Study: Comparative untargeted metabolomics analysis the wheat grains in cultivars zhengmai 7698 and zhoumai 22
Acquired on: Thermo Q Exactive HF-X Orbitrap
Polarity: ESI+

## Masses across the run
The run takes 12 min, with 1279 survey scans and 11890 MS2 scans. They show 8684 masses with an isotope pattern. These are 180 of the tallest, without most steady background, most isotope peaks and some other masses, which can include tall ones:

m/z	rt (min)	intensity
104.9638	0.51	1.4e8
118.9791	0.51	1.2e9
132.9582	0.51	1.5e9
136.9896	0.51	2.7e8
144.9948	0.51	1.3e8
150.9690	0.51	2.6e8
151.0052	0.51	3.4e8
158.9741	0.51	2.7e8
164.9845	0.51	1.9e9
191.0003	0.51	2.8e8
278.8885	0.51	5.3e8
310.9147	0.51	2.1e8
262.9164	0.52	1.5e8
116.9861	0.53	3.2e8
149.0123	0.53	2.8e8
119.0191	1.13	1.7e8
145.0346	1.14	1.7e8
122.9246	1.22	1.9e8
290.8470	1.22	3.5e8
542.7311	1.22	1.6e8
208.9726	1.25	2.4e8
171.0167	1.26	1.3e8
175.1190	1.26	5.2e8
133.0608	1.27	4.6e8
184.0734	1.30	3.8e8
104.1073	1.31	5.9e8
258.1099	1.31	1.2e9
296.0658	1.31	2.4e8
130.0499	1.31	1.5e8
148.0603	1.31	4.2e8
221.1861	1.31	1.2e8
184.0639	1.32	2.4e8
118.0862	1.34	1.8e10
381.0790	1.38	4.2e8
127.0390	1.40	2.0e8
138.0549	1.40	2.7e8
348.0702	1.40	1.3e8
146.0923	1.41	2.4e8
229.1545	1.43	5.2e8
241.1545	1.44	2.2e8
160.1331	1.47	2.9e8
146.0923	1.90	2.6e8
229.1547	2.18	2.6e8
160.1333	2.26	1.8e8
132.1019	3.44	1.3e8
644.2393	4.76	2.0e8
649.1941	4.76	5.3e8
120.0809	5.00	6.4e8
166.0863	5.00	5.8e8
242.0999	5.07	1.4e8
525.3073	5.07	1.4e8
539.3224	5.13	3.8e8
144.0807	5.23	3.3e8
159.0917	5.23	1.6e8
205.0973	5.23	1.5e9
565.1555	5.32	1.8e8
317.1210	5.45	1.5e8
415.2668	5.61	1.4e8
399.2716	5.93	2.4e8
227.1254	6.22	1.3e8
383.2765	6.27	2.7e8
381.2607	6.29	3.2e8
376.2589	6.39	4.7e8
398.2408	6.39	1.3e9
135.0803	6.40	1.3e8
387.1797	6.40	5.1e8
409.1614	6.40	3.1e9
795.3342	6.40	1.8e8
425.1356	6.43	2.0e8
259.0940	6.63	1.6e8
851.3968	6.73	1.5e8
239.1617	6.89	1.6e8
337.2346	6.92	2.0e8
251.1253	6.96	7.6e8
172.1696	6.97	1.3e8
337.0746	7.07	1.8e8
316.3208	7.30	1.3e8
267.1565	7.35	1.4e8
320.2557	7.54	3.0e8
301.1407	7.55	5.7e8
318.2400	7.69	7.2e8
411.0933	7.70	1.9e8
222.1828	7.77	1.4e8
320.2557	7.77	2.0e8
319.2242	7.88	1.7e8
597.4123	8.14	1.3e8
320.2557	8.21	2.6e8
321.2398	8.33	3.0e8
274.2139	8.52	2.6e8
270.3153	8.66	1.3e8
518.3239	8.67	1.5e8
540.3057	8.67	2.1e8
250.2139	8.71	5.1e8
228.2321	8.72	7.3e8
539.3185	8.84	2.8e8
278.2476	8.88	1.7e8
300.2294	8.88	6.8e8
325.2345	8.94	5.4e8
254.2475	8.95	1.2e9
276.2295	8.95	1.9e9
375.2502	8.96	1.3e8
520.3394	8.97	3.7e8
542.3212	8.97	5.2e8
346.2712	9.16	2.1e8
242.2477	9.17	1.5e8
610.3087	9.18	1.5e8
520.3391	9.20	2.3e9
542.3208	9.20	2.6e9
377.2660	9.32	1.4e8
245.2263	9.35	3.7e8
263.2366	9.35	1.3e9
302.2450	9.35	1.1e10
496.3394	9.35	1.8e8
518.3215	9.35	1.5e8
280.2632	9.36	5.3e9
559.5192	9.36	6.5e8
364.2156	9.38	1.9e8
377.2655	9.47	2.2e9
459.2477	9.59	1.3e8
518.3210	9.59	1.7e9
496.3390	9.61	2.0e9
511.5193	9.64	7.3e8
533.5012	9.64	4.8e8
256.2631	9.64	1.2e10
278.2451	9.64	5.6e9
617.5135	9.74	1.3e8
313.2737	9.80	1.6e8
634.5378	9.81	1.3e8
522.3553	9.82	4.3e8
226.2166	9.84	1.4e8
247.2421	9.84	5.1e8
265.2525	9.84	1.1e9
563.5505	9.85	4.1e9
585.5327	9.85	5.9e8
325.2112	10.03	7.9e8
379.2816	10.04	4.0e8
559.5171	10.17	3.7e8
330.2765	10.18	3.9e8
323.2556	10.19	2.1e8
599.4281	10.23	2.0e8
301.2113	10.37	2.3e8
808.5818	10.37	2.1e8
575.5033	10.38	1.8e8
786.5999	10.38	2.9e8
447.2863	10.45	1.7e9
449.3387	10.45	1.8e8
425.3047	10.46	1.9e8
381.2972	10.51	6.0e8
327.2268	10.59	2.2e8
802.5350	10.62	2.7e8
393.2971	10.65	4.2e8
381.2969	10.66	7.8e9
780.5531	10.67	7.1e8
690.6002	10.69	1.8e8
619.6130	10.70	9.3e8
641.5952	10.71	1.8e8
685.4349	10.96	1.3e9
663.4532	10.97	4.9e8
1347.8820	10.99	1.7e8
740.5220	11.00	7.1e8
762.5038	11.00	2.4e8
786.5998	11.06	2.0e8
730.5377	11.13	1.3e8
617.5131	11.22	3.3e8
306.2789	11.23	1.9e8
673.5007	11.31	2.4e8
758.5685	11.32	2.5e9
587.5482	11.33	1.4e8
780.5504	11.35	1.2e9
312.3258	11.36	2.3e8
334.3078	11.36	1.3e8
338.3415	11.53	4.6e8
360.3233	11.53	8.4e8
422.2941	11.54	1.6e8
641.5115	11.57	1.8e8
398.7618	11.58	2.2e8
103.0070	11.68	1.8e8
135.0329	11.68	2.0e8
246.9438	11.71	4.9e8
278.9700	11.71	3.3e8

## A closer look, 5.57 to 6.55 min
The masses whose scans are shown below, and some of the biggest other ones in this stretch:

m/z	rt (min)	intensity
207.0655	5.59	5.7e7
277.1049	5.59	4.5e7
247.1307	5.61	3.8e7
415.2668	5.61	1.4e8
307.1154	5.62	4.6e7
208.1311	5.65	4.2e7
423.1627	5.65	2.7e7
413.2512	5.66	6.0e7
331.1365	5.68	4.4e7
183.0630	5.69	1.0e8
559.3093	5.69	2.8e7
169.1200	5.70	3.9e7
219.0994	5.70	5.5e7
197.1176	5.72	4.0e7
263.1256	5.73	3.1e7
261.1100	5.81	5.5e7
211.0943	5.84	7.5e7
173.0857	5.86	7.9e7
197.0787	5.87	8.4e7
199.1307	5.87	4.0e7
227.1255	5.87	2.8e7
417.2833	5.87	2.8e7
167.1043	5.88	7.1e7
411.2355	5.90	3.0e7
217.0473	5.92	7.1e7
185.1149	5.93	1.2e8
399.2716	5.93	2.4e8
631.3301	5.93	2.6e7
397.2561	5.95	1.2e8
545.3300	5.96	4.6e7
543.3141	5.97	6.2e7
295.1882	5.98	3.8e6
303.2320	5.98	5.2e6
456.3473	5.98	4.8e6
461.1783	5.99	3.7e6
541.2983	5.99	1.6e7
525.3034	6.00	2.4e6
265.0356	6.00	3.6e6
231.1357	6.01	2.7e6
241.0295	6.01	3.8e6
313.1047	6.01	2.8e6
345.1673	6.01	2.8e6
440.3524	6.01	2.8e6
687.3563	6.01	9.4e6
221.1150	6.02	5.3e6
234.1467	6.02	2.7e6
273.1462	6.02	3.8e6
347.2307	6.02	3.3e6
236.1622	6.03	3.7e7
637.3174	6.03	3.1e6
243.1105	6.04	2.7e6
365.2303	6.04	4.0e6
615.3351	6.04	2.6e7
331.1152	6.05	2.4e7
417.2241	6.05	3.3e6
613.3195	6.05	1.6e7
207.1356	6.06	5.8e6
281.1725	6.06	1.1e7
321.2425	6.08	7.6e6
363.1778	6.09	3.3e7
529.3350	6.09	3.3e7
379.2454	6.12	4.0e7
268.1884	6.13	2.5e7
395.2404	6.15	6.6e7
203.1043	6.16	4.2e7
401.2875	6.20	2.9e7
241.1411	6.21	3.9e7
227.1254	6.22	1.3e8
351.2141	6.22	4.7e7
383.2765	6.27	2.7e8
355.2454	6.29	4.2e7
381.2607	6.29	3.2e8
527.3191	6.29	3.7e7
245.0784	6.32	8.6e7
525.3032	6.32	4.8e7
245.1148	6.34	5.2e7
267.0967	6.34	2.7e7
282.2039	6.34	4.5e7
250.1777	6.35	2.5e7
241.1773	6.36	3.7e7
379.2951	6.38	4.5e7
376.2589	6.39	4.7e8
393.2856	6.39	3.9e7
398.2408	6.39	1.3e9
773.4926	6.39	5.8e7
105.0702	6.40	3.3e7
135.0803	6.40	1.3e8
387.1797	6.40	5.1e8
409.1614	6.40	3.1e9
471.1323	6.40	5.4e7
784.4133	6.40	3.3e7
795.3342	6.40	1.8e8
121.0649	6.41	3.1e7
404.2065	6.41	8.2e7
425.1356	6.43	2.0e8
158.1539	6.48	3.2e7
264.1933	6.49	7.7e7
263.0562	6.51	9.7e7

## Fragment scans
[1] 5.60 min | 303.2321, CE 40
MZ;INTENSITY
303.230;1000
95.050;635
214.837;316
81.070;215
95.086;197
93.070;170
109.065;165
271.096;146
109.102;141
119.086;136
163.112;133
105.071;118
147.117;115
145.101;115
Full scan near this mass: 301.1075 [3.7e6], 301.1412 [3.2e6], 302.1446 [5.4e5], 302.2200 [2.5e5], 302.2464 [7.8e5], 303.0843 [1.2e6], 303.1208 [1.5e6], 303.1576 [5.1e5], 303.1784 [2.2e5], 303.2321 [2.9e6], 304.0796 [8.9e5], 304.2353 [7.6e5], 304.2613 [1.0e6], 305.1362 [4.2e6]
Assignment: By mass alone: 147.117 C11H15+, 145.101 C11H13+, 119.086 C9H11+, 109.102 C8H13+, 109.065 C7H9O+, 105.071 C8H9+, 95.086 C7H11+, 95.050 C6H7O+, 93.070 C7H9+, 81.070 C6H9+. No confident formula. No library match. The spectrum may be mixed.

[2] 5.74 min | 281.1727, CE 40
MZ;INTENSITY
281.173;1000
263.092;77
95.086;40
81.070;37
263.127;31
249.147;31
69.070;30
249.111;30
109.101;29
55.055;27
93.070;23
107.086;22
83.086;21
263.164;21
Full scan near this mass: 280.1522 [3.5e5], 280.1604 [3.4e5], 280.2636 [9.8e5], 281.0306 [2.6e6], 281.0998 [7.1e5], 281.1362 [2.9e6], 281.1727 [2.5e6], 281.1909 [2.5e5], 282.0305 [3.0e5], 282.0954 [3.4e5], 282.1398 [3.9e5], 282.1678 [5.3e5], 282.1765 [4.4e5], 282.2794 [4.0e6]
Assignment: C14H26NaO4+; most likely C14H26O4 as [M+Na]+. No structure assigned. This scan alone may not settle the call. (p = 0.89) The spectrum may be mixed.
Peaks: 55.055 C4H7+; 69.070 C5H9+; 81.070 C6H9+; 83.086 C6H11+ (loss of C8H15NaO4); 93.070 C7H9+; 95.086 C7H11+ (loss of C7H15NaO4); 107.086 C8H11+; 109.101 C8H13+ (loss of C6H13NaO4); 249.147 C13H22NaO3+ (loss of CH4O); 281.173 C14H26NaO4+ (precursor)
Candidates for C14H26O4 [M+Na]+, with the chance of each: Tetradecanedioic acid, O=C(O)CCCCCCCCCCCCC(=O)O, p=0.08; something else, p=0.92

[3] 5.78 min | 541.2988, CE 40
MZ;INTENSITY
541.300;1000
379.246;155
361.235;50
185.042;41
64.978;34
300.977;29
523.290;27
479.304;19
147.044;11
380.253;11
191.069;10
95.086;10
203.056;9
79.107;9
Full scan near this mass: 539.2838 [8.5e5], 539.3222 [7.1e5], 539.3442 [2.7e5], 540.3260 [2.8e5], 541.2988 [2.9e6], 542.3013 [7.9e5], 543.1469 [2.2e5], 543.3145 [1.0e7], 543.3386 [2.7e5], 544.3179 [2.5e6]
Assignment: C26H46NaO10+; most likely C26H46O10 as [M+Na]+. No structure assigned. (p = 0.94).
Peaks: 95.086 C7H11+; 147.044 C9H7O2+; 185.042 C6H10NaO5+; 191.069 C9H12NaO3+; 203.056 C8H11O6+; 361.235 C20H34NaO4+ (loss of C6H12O6); 379.246 C20H36NaO5+ (loss of C6H10O5); 523.290 C26H44NaO9+ (loss of H2O); 541.300 C26H46NaO10+ (precursor)

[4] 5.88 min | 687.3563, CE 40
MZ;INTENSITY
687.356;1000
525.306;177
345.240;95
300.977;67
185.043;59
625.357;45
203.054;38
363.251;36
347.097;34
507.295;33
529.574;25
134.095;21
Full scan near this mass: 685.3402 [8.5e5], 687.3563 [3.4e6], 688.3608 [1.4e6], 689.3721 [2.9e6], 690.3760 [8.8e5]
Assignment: C32H56NaO14+; most likely C32H56O14 as [M+Na]+. No structure assigned. (p = 0.89).
Peaks: 185.043 C6H10NaO5+; 203.054 C6H12NaO6+; 345.240 C20H34NaO3+; 363.251 C20H36NaO4+; 507.295 C26H44NaO8+ (loss of C6H12O6); 525.306 C26H46NaO9+ (loss of C6H10O5); 625.357 C31H54NaO11+ (loss of CH2O3); 687.356 C32H56NaO14+ (precursor)

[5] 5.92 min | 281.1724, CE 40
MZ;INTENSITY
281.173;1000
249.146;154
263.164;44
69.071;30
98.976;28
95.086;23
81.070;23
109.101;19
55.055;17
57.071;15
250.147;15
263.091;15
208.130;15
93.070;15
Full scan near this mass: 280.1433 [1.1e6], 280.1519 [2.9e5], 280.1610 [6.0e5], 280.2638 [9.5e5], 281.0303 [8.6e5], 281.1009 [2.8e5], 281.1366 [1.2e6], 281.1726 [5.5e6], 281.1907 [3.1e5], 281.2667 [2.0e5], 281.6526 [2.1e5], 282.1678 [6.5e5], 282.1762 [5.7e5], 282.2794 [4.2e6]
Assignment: C14H26NaO4+; most likely C14H26O4 as [M+Na]+. No structure assigned. (p = 0.95).
Peaks: 55.055 C4H7+; 57.071 C4H9+; 69.071 C5H9+; 81.070 C6H9+; 93.070 C7H9+; 95.086 C7H11+ (loss of C7H15NaO4); 109.101 C8H13+ (loss of C6H13NaO4); 249.146 C13H22NaO3+ (loss of CH4O); 281.173 C14H26NaO4+ (precursor)
Candidates for C14H26O4 [M+Na]+, with the chance of each: Tetradecanedioic acid, O=C(O)CCCCCCCCCCCCC(=O)O, p=0.08; something else, p=0.92

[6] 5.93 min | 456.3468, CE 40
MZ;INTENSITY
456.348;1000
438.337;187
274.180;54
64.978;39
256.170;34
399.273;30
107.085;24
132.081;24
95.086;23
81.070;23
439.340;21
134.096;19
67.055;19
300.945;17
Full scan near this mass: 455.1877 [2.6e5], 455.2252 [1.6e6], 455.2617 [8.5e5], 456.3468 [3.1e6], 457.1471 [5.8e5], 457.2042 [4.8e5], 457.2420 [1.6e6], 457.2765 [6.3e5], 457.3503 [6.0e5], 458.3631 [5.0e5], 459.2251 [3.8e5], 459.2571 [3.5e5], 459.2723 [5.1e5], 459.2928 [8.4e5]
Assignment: Tentative composition C29H46NO3+. (p = 0.78).
Peaks: 67.055 C5H7+; 81.070 C6H9+; 95.086 C7H11+; 107.085 C8H11+; 132.081 C9H10N+; 134.096 C9H12N+; 256.170 C17H22NO+; 274.180 C17H24NO2+ (loss of C12H22O); 438.337 C29H44NO2+ (loss of H2O); 456.348 C29H46NO3+ (precursor)

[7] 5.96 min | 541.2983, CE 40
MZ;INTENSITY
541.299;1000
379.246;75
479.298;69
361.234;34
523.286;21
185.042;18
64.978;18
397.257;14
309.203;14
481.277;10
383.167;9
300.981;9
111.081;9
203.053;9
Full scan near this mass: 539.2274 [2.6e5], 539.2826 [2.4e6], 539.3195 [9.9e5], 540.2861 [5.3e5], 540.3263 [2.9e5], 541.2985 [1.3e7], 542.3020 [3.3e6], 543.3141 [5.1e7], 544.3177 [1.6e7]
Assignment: C26H46NaO10+; most likely C26H46O10 as [M+Na]+. No structure assigned. (p = 0.98).
Peaks: 111.081 C7H11O+; 185.042 C6H10NaO5+; 203.053 C6H12NaO6+; 361.234 C20H34NaO4+ (loss of C6H12O6); 379.246 C20H36NaO5+ (loss of C6H10O5); 397.257 C20H38NaO6+ (loss of C6H8O4); 479.298 C25H44NaO7+ (loss of CH2O3); 481.277 C24H42NaO8+ (loss of C2H4O2); 541.299 C26H46NaO10+ (precursor)

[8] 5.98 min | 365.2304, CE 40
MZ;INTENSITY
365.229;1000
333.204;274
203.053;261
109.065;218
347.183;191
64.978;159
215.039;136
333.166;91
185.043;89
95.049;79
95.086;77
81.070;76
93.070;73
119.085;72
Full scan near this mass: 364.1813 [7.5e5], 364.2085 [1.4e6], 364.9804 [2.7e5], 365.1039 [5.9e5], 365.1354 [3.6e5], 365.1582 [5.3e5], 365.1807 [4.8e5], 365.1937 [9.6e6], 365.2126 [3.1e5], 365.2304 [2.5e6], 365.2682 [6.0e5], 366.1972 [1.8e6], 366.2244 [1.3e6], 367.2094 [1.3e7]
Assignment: By mass alone: 119.085 C9H11+, 109.065 C7H9O+, 95.086 C7H11+, 95.049 C6H7O+, 93.070 C7H9+, 81.070 C6H9+. No confident formula. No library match. The spectrum may be mixed.

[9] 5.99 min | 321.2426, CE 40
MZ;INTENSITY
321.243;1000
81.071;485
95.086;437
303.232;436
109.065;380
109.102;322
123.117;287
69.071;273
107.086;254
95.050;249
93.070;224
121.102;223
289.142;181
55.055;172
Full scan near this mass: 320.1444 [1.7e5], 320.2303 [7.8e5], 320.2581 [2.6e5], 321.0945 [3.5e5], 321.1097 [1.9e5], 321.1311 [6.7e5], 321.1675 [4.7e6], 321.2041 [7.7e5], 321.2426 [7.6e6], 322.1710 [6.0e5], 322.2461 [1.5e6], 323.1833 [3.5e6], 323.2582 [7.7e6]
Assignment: C20H33O3+; most likely C20H32O3 as [M+H]+. No structure assigned. (p = 0.83).
Peaks: 55.055 C4H7+; 69.071 C5H9+; 81.071 C6H9+; 93.070 C7H9+; 95.050 C6H7O+; 95.086 C7H11+; 107.086 C8H11+; 109.065 C7H9O+; 109.102 C8H13+; 121.102 C9H13+; 123.117 C9H15+ (loss of C11H18O3); 303.232 C20H31O2+ (loss of H2O); 321.243 C20H33O3+ (precursor)

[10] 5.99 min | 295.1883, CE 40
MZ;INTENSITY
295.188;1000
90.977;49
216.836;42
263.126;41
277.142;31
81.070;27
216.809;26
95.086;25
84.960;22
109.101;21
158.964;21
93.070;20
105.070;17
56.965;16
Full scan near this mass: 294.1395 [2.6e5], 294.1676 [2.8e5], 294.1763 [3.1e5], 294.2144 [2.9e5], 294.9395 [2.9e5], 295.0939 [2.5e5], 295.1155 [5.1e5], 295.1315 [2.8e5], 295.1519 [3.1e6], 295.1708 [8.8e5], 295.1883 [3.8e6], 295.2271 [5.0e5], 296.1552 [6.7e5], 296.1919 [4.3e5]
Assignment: By mass alone: 109.101 C8H13+, 95.086 C7H11+, 93.070 C7H9+, 81.070 C6H9+. No confident formula. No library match. The spectrum may be mixed.

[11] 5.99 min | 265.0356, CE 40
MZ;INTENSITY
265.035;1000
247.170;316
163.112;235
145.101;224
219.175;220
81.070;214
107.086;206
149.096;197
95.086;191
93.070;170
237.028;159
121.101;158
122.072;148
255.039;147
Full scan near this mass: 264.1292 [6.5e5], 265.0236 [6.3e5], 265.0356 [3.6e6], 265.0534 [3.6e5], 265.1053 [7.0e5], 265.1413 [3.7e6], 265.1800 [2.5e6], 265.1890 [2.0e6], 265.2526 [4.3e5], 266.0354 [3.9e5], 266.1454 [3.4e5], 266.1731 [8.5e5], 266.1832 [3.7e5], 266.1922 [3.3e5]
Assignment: No confident formula. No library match. The spectrum may be mixed.

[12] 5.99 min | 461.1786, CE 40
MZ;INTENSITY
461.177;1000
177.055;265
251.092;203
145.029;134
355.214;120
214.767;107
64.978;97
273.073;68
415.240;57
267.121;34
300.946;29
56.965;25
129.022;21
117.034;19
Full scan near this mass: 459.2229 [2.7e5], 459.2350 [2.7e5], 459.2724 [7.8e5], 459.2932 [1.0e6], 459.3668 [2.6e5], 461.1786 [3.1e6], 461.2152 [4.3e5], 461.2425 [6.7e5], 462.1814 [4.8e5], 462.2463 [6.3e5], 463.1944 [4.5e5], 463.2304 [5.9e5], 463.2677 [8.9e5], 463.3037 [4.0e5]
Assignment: C22H30NaO9+; most likely C22H30O9 as [M+Na]+. No structure assigned. (p = 0.94). Likely class: Cinnamic acids and derivatives.
Peaks: 117.034 C8H5O+; 145.029 C9H5O2+; 177.055 C10H9O3+; 251.092 C13H15O5+; 267.121 C12H20NaO5+ (loss of C10H10O4); 273.073 C13H14NaO5+ (loss of C9H16O4); 461.177 C22H30NaO9+ (precursor)

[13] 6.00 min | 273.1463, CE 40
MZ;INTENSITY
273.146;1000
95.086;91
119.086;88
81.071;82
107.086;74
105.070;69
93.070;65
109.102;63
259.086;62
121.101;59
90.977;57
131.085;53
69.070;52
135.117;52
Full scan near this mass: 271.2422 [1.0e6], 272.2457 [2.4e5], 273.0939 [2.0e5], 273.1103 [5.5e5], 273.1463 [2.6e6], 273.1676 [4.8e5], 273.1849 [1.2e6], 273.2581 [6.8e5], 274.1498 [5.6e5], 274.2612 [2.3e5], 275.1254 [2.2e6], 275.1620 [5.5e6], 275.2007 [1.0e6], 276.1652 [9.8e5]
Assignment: C15H22NaO3+; most likely C15H22O3 as [M+Na]+. No structure assigned. (p = 0.89) The spectrum may be mixed.
Peaks: 69.070 C5H9+; 81.071 C6H9+ (loss of C9H13NaO3); 93.070 C7H9+ (loss of C8H13NaO3); 95.086 C7H11+ (loss of C8H11NaO3); 105.070 C8H9+ (loss of C7H13NaO3); 107.086 C8H11+ (loss of C7H11NaO3); 109.102 C8H13+ (loss of C7H9NaO3); 119.086 C9H11+ (loss of C6H11NaO3); 121.101 C9H13+ (loss of C6H9NaO3); 131.085 C10H11+ (loss of C5H11NaO3); 135.117 C10H15+ (loss of C5H7NaO3); 273.146 C15H22NaO3+ (precursor)

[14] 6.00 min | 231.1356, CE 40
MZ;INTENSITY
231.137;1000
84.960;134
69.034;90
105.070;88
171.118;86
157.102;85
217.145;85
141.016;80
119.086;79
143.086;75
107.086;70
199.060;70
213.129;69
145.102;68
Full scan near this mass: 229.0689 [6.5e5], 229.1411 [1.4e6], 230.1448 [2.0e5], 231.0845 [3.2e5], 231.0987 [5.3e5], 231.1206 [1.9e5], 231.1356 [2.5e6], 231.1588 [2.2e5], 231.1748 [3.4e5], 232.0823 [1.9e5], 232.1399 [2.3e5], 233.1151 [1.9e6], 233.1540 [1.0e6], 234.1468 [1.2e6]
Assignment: By mass alone: 157.102 C12H13+, 119.086 C9H11+, 107.086 C8H11+, 105.070 C8H9+, 69.034 C4H5O+. No confident formula. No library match.

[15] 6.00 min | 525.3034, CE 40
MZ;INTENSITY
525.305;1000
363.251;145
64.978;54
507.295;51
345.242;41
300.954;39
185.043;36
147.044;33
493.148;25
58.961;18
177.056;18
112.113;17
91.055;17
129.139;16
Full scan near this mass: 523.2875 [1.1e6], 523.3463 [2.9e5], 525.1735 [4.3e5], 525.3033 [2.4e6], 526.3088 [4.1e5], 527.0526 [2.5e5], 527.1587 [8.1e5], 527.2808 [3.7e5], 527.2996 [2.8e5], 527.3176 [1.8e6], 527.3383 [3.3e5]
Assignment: C26H46NaO9+; most likely C26H46O9 as [M+Na]+. No structure assigned. (p = 0.93).
Peaks: 91.055 C7H7+; 147.044 C9H7O2+; 185.043 C6H10NaO5+; 345.242 C20H34NaO3+ (loss of C6H12O6); 363.251 C20H36NaO4+ (loss of C6H10O5); 507.295 C26H44NaO8+ (loss of H2O); 525.305 C26H46NaO9+ (precursor)

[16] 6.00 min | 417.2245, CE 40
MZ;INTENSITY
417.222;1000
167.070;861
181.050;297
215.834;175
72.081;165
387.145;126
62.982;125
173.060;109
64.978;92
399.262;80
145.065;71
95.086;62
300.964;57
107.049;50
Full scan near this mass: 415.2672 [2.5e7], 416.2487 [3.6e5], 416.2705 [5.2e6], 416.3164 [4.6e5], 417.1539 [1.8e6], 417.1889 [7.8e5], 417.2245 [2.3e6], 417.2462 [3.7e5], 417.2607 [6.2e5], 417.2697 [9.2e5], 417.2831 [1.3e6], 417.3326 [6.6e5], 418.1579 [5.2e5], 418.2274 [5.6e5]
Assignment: Tentative composition C22H34NaO6+. The call may need more than this one scan. (p = 0.67) The spectrum may be mixed.
Peaks: 95.086 C7H11+; 107.049 C7H7O+; 145.065 C10H9O+; 167.070 C9H11O3+; 173.060 C11H9O2+; 181.050 C9H9O4+; 417.222 C22H34NaO6+ (precursor)
Candidates for C22H34O6 [M+Na]+, with the chance of each: CCCCCCCCCCOC(=O)c1ccccc1C(=O)OCCOCCO, p=0.37; something else, p=0.63

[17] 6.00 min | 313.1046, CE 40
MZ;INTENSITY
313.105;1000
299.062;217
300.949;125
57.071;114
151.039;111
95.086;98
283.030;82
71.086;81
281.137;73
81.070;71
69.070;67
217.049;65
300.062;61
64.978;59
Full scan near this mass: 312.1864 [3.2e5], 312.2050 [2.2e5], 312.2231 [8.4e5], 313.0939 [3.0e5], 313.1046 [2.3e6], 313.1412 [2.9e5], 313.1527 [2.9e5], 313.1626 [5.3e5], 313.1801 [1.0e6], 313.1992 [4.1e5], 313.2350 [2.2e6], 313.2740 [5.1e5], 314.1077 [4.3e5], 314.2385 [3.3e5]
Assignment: By mass alone: 95.086 C7H11+, 81.070 C6H9+, 71.086 C5H11+, 69.070 C5H9+, 57.071 C4H9+. No confident formula. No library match. The spectrum may be mixed.

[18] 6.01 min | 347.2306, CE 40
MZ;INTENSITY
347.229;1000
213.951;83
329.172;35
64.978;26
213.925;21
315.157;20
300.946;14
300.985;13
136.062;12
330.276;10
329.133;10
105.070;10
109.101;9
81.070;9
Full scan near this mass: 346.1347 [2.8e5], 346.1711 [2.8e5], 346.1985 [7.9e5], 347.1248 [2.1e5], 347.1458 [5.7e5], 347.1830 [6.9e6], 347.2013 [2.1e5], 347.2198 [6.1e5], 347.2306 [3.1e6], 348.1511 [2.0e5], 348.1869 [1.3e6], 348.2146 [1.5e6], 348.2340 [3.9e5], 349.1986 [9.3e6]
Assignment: By mass alone: 136.062 C5H6N5+, 109.101 C8H13+, 105.070 C8H9+, 81.070 C6H9+. No confident formula. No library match. The spectrum may be mixed.

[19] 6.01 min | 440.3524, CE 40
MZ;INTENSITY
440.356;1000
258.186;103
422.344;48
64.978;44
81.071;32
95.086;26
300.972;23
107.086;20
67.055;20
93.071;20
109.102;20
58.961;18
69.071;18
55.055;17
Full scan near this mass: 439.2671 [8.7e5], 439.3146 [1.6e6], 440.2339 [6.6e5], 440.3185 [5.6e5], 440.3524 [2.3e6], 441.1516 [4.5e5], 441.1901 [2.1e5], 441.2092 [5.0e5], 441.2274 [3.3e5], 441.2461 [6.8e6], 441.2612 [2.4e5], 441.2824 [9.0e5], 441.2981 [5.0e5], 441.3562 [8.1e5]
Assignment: Tentative composition C29H46NO2+. (p = 0.63).
Peaks: 55.055 C4H7+; 67.055 C5H7+; 69.071 C5H9+; 81.071 C6H9+; 93.071 C7H9+; 95.086 C7H11+; 107.086 C8H11+; 109.102 C8H13+; 258.186 C17H24NO+ (loss of C12H22O); 422.344 C29H44NO+ (loss of H2O); 440.356 C29H46NO2+ (precursor)

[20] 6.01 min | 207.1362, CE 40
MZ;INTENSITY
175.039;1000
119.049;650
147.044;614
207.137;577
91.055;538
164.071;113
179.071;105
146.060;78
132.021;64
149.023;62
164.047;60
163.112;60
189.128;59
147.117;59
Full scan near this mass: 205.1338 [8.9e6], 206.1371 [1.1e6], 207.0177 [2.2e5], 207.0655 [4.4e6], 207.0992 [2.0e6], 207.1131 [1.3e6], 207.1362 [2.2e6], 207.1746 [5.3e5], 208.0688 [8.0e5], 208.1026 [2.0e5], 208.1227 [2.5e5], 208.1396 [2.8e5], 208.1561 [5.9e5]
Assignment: By mass alone: 147.117 C11H15+. No confident formula. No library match. The spectrum may be mixed.

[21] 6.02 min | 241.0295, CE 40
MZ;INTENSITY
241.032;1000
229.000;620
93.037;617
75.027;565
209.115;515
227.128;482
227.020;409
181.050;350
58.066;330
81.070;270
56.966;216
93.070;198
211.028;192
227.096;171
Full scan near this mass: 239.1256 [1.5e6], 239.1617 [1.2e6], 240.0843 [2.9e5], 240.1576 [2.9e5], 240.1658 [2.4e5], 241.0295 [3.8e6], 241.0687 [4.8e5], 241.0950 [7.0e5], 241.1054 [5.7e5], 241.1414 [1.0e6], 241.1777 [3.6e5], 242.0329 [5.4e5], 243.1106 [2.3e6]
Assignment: By mass alone: 93.070 C7H9+. No confident formula. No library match.

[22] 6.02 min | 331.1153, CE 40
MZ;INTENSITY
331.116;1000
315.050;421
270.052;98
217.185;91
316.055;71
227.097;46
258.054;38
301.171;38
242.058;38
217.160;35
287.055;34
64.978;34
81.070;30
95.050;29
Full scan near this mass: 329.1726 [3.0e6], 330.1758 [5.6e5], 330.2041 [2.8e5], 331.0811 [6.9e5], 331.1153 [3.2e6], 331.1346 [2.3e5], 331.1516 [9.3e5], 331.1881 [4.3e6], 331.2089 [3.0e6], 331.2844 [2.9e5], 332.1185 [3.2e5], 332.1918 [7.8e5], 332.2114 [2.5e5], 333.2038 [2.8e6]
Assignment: Tentative composition C16H20NaO6+. The spectrum may be mixed.

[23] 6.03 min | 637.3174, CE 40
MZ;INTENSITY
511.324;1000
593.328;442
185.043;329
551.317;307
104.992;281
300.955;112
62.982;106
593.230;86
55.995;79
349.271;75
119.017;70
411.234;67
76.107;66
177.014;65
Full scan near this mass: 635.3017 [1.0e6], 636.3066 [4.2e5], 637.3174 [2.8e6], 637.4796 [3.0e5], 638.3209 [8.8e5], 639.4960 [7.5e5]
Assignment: Losses from the precursor: CO2 to 593.328, C3H2O3 to 551.317. No confident formula. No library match.

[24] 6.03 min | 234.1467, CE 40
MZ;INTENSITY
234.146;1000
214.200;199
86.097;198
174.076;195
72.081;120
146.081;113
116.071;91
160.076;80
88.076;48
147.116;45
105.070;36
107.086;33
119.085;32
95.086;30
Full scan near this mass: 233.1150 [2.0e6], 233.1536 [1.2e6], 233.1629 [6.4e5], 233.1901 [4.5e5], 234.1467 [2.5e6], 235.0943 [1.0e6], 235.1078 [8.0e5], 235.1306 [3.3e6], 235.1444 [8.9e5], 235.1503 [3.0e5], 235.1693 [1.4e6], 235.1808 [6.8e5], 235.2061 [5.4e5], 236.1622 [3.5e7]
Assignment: By mass alone: 146.081 C6H12NO3+, 119.085 C9H11+, 116.071 C5H10NO2+, 107.086 C8H11+, 95.086 C7H11+, 88.076 C4H10NO+, 86.097 C5H12N+, 72.081 C4H10N+. Often a marker: 86.097 (leucine or isoleucine immonium); isomers are possible. No confident formula. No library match.

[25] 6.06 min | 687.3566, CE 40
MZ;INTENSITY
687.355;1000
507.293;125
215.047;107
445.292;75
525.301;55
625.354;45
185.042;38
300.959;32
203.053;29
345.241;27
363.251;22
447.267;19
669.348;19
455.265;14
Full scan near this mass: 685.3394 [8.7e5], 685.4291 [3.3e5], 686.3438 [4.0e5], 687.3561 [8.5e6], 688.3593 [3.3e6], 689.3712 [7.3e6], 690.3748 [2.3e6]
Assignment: C32H56NaO14+; most likely C32H56O14 as [M+Na]+. No structure assigned. (p = 0.92). Likely class: Prenol lipids.
Peaks: 185.042 C6H10NaO5+; 203.053 C6H12NaO6+; 345.241 C20H34NaO3+; 363.251 C20H36NaO4+; 445.292 C25H42NaO5+; 455.265 C24H39O8+; 507.293 C26H44NaO8+ (loss of C6H12O6); 669.348 C32H54NaO13+ (loss of H2O); 687.355 C32H56NaO14+ (precursor)

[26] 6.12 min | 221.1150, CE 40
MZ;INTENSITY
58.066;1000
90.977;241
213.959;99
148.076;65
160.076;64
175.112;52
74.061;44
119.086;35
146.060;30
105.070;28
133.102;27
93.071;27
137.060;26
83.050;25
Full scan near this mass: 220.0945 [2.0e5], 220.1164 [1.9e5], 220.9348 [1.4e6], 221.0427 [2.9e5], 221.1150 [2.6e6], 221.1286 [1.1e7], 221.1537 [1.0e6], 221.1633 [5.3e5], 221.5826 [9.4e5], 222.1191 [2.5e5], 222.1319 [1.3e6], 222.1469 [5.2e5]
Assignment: Tentative composition C11H18NaO3+. Another ion of the same compound would help confirm this. The spectrum may be mixed.

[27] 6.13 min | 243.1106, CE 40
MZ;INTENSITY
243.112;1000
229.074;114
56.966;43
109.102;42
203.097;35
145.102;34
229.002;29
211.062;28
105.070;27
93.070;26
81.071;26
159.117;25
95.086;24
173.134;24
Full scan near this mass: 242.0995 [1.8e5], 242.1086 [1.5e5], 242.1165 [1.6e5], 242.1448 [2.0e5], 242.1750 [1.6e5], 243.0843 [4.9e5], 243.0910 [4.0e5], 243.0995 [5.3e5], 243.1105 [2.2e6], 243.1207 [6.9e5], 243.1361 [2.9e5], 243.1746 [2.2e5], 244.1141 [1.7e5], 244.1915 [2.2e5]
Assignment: Composition C12H16N2NaO2+; not identified further. Another ion of the same compound would help confirm this. The spectrum may be mixed.

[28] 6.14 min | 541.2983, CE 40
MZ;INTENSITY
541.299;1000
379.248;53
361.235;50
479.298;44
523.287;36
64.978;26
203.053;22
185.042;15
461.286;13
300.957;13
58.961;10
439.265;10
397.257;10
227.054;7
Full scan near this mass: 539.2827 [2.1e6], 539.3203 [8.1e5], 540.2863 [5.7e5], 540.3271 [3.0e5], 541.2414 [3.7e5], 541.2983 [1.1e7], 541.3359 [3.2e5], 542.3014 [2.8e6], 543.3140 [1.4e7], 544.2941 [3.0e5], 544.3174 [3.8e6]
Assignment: C26H46NaO10+; most likely C26H46O10 as [M+Na]+. No structure assigned. (p = 0.98).
Peaks: 185.042 C6H10NaO5+; 203.053 C6H12NaO6+; 227.054 C8H12NaO6+; 361.235 C20H34NaO4+ (loss of C6H12O6); 379.248 C20H36NaO5+ (loss of C6H10O5); 397.257 C20H38NaO6+ (loss of C6H8O4); 479.298 C25H44NaO7+ (loss of CH2O3); 541.299 C26H46NaO10+ (precursor)

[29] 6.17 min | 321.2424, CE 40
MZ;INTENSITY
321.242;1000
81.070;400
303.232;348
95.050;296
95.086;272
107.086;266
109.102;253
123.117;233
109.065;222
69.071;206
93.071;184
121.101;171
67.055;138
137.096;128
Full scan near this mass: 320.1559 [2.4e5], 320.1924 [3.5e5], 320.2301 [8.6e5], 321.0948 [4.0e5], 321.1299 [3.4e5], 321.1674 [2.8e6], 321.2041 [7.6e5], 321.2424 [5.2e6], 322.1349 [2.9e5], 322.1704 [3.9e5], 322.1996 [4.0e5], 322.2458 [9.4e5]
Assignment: Composition C20H33O3+; not identified further. (p = 1.00).
Peaks: 67.055 C5H7+; 69.071 C5H9+; 81.070 C6H9+; 93.071 C7H9+; 95.050 C6H7O+; 95.086 C7H11+; 107.086 C8H11+; 109.065 C7H9O+; 109.102 C8H13+; 121.101 C9H13+; 123.117 C9H15+ (loss of C11H18O3); 137.096 C9H13O+ (loss of C11H20O2); 303.232 C20H31O2+ (loss of H2O); 321.242 C20H33O3+ (precursor)

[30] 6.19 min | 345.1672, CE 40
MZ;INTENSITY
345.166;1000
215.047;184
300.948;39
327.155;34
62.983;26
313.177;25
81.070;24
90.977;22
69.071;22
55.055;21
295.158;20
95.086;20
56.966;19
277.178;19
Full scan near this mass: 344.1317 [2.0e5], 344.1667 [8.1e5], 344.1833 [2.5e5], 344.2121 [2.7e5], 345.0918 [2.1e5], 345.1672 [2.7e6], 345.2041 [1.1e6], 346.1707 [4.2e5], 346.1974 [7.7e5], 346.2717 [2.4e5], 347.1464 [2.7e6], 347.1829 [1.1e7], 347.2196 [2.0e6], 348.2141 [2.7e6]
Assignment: Tentative composition C18H26NaO5+. This scan alone may not settle the call.

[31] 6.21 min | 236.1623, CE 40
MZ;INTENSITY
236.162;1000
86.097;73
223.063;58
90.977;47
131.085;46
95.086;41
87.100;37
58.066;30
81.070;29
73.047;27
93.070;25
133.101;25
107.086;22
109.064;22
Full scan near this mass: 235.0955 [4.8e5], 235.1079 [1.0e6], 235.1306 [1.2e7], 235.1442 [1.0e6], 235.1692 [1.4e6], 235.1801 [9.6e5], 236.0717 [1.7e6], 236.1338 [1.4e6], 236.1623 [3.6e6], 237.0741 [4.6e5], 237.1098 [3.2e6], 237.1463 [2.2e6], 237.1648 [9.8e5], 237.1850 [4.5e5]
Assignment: By mass alone: 133.101 C10H13+, 95.086 C7H11+, 86.097 C5H12N+, 81.070 C6H9+, 58.066 C3H8N+. Often a marker: 86.097 (leucine or isoleucine immonium); isomers are possible. No confident formula. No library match. The spectrum may be mixed.

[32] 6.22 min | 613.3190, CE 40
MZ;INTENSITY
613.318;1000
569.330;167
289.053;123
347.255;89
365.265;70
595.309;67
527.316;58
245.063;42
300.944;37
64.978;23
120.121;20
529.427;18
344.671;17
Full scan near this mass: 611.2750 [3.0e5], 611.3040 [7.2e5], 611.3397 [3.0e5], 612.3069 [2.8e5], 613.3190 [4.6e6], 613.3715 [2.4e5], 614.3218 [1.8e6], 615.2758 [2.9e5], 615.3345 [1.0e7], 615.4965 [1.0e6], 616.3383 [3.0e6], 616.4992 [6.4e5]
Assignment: C29H50NaO12+; most likely C29H50O12 as [M+Na]+. No structure assigned. (p = 0.79).
Peaks: 245.063 C8H14NaO7+; 289.053 C9H14NaO9+; 347.255 C20H36NaO3+; 569.330 C28H50NaO10+ (loss of CO2); 595.309 C29H48NaO11+ (loss of H2O); 613.318 C29H50NaO12+ (precursor)

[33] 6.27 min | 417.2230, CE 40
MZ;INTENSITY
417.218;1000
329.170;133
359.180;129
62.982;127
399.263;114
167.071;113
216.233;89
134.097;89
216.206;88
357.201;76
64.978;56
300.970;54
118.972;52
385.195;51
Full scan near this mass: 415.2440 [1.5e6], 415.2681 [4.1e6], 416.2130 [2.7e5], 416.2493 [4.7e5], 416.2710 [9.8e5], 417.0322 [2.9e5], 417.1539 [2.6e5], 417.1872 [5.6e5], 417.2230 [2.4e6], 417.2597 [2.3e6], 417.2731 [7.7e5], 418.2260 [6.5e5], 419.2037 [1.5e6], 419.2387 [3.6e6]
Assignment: By mass alone: 134.097 C9H12N+. No confident formula. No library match. The spectrum may be mixed.

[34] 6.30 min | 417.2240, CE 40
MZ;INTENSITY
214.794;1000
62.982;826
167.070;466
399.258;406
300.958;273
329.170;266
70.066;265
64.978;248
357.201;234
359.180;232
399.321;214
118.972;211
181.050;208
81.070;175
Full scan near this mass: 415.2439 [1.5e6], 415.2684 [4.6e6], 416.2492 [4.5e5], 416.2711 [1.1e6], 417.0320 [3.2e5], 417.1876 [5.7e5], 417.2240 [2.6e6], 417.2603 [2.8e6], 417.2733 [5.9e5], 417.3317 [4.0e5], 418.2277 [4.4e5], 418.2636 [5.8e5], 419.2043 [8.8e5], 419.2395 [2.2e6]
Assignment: By mass alone: 81.070 C6H9+, 70.066 C4H8N+. Often a marker: 70.066 (proline immonium); isomers are possible. No confident formula. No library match. The spectrum may be mixed.

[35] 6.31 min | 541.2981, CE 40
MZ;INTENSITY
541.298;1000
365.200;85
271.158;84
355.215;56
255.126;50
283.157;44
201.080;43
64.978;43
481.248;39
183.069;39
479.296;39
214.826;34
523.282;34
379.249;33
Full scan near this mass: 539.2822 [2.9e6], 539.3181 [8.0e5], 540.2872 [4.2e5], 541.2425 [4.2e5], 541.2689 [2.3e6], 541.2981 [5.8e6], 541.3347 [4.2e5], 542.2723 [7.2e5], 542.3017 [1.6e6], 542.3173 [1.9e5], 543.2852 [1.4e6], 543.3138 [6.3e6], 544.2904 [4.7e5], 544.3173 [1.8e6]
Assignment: Composition C26H46NaO10+; not identified further. This scan alone may not settle the call.

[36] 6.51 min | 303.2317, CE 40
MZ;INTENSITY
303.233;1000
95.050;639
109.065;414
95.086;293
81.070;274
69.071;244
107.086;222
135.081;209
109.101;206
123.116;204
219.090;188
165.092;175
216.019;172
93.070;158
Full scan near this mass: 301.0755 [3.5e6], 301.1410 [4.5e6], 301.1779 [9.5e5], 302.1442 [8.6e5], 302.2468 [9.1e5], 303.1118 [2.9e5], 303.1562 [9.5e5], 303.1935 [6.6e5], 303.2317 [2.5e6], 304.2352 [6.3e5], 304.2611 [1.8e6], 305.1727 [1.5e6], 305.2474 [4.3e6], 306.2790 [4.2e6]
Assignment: Composition C20H31O2+; not identified further. (p = 1.00).
Peaks: 69.071 C5H9+; 81.070 C6H9+; 93.070 C7H9+; 95.050 C6H7O+; 95.086 C7H11+; 107.086 C8H11+ (loss of C12H20O2); 109.065 C7H9O+ (loss of C13H22O); 109.101 C8H13+ (loss of C12H18O2); 123.116 C9H15+ (loss of C11H16O2); 135.081 C9H11O+ (loss of C11H20O); 165.092 C10H13O2+ (loss of C10H18); 303.233 C20H31O2+ (precursor)

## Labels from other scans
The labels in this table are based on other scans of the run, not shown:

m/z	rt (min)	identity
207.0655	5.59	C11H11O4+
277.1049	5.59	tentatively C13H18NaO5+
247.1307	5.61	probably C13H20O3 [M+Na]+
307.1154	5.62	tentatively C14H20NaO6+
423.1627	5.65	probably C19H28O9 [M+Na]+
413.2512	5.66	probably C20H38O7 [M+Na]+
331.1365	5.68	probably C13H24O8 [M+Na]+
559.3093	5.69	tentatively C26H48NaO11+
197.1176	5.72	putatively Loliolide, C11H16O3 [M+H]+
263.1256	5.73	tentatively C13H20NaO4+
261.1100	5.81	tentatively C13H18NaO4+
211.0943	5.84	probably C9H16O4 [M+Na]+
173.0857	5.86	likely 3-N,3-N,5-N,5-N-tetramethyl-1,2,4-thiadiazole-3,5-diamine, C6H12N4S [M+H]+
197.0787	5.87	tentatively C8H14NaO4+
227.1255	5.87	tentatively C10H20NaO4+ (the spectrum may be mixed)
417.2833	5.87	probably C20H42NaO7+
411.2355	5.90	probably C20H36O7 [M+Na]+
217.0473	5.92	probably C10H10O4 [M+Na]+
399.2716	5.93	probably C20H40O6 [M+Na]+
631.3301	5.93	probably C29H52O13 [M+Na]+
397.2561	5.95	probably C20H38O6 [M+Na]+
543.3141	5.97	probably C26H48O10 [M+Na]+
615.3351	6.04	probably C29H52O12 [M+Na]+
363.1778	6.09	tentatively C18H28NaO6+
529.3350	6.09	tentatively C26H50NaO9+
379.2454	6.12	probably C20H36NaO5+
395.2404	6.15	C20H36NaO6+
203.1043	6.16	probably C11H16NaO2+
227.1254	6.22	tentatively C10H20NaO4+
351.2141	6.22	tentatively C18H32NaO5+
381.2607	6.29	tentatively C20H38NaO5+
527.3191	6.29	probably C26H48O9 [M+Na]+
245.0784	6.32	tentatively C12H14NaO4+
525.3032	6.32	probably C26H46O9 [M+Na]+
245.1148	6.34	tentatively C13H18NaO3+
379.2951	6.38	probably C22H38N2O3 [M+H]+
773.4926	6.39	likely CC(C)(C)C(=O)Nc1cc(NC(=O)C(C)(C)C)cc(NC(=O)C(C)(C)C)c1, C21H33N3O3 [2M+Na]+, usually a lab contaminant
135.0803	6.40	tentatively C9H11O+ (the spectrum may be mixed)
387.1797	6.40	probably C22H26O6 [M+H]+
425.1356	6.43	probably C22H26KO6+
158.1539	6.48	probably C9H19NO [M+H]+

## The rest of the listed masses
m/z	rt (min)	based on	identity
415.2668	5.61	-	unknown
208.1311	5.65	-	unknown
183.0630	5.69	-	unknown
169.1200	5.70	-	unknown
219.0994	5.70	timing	probably [M+Na]+ of the molecule that gives 197.1176 (putatively Loliolide)
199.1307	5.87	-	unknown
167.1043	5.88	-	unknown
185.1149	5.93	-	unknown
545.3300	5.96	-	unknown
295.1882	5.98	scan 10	unknown
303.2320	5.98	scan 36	C20H31O2+
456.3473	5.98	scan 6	tentatively C29H46NO3+
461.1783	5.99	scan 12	probably C22H30O9 [M+Na]+
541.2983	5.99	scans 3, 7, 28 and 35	probably C26H46O10 [M+Na]+
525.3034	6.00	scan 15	probably C26H46O9 [M+Na]+
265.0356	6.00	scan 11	unknown
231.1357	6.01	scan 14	unknown
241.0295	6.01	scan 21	unknown
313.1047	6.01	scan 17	unknown
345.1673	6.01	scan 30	tentatively C18H26NaO5+
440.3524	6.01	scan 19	tentatively C29H46NO2+
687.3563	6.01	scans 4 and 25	probably C32H56O14 [M+Na]+
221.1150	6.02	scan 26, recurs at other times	tentatively C11H18NaO3+ (the spectrum may be mixed) (perhaps background, or a peak's tail)
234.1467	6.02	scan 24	unknown
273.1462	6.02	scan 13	probably C15H22O3 [M+Na]+ (the spectrum may be mixed)
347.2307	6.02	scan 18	unknown
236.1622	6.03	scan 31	unknown
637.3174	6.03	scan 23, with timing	probably [M+2Na-H]+ of the molecule that gives 615.3351 (C29H52O12)
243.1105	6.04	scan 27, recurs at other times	probably C12H16N2NaO2+ (the spectrum may be mixed) (perhaps background, or a peak's tail)
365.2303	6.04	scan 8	unknown
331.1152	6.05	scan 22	tentatively C16H20NaO6+ (the spectrum may be mixed)
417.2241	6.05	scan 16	tentatively C22H34NaO6+ (the spectrum may be mixed)
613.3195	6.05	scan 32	probably C29H50O12 [M+Na]+
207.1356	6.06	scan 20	unknown
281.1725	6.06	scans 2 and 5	probably C14H26O4 [M+Na]+ (the spectrum may be mixed)
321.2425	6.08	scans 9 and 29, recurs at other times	probably C20H32O3 [M+H]+ (perhaps background, or a peak's tail)
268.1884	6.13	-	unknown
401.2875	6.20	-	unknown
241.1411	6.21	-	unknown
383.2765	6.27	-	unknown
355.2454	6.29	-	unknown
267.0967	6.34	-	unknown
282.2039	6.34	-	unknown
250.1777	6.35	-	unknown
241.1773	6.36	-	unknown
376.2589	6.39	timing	probably [M+H]+ of the molecule that gives 773.4926 (C21H33N3O3), usually a lab contaminant
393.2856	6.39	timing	probably [M+NH4]+ of the molecule that gives 773.4926 (C21H33N3O3), usually a lab contaminant
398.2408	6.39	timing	probably [M+Na]+ of the molecule that gives 773.4926 (C21H33N3O3), usually a lab contaminant
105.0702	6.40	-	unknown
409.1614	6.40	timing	probably [M+Na]+ of the molecule that gives 387.1797 (C22H26O6)
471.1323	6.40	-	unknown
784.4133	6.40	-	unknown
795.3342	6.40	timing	probably [2M+Na]+ of the molecule that gives 387.1797 (C22H26O6)
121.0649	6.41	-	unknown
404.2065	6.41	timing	probably [M+NH4]+ of the molecule that gives 387.1797 (C22H26O6)
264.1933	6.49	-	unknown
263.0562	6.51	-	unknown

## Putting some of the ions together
- At 5.72 min, 2 masses probably come from one molecule, putatively Loliolide (C11H16O3): 197.1176 [M+H]+ and 219.0994 [M+Na]+.
- At 6.04 min, 2 masses probably come from one molecule, C29H52O12: 615.3351 [M+Na]+ and 637.3174 [M+2Na-H]+.
- At 6.39 min, 4 masses probably come from one molecule, likely CC(C)(C)C(=O)Nc1cc(NC(=O)C(C)(C)C)cc(NC(=O)C(C)(C)C)c1 (C21H33N3O3), usually a lab contaminant: 773.4926 [2M+Na]+, 376.2589 [M+H]+, 398.2408 [M+Na]+ and 393.2856 [M+NH4]+.
- At 6.40 min, 4 masses probably come from one molecule, C22H26O6: 387.1797 [M+H]+, 409.1614 [M+Na]+, 404.2065 [M+NH4]+ and 795.3342 [2M+Na]+.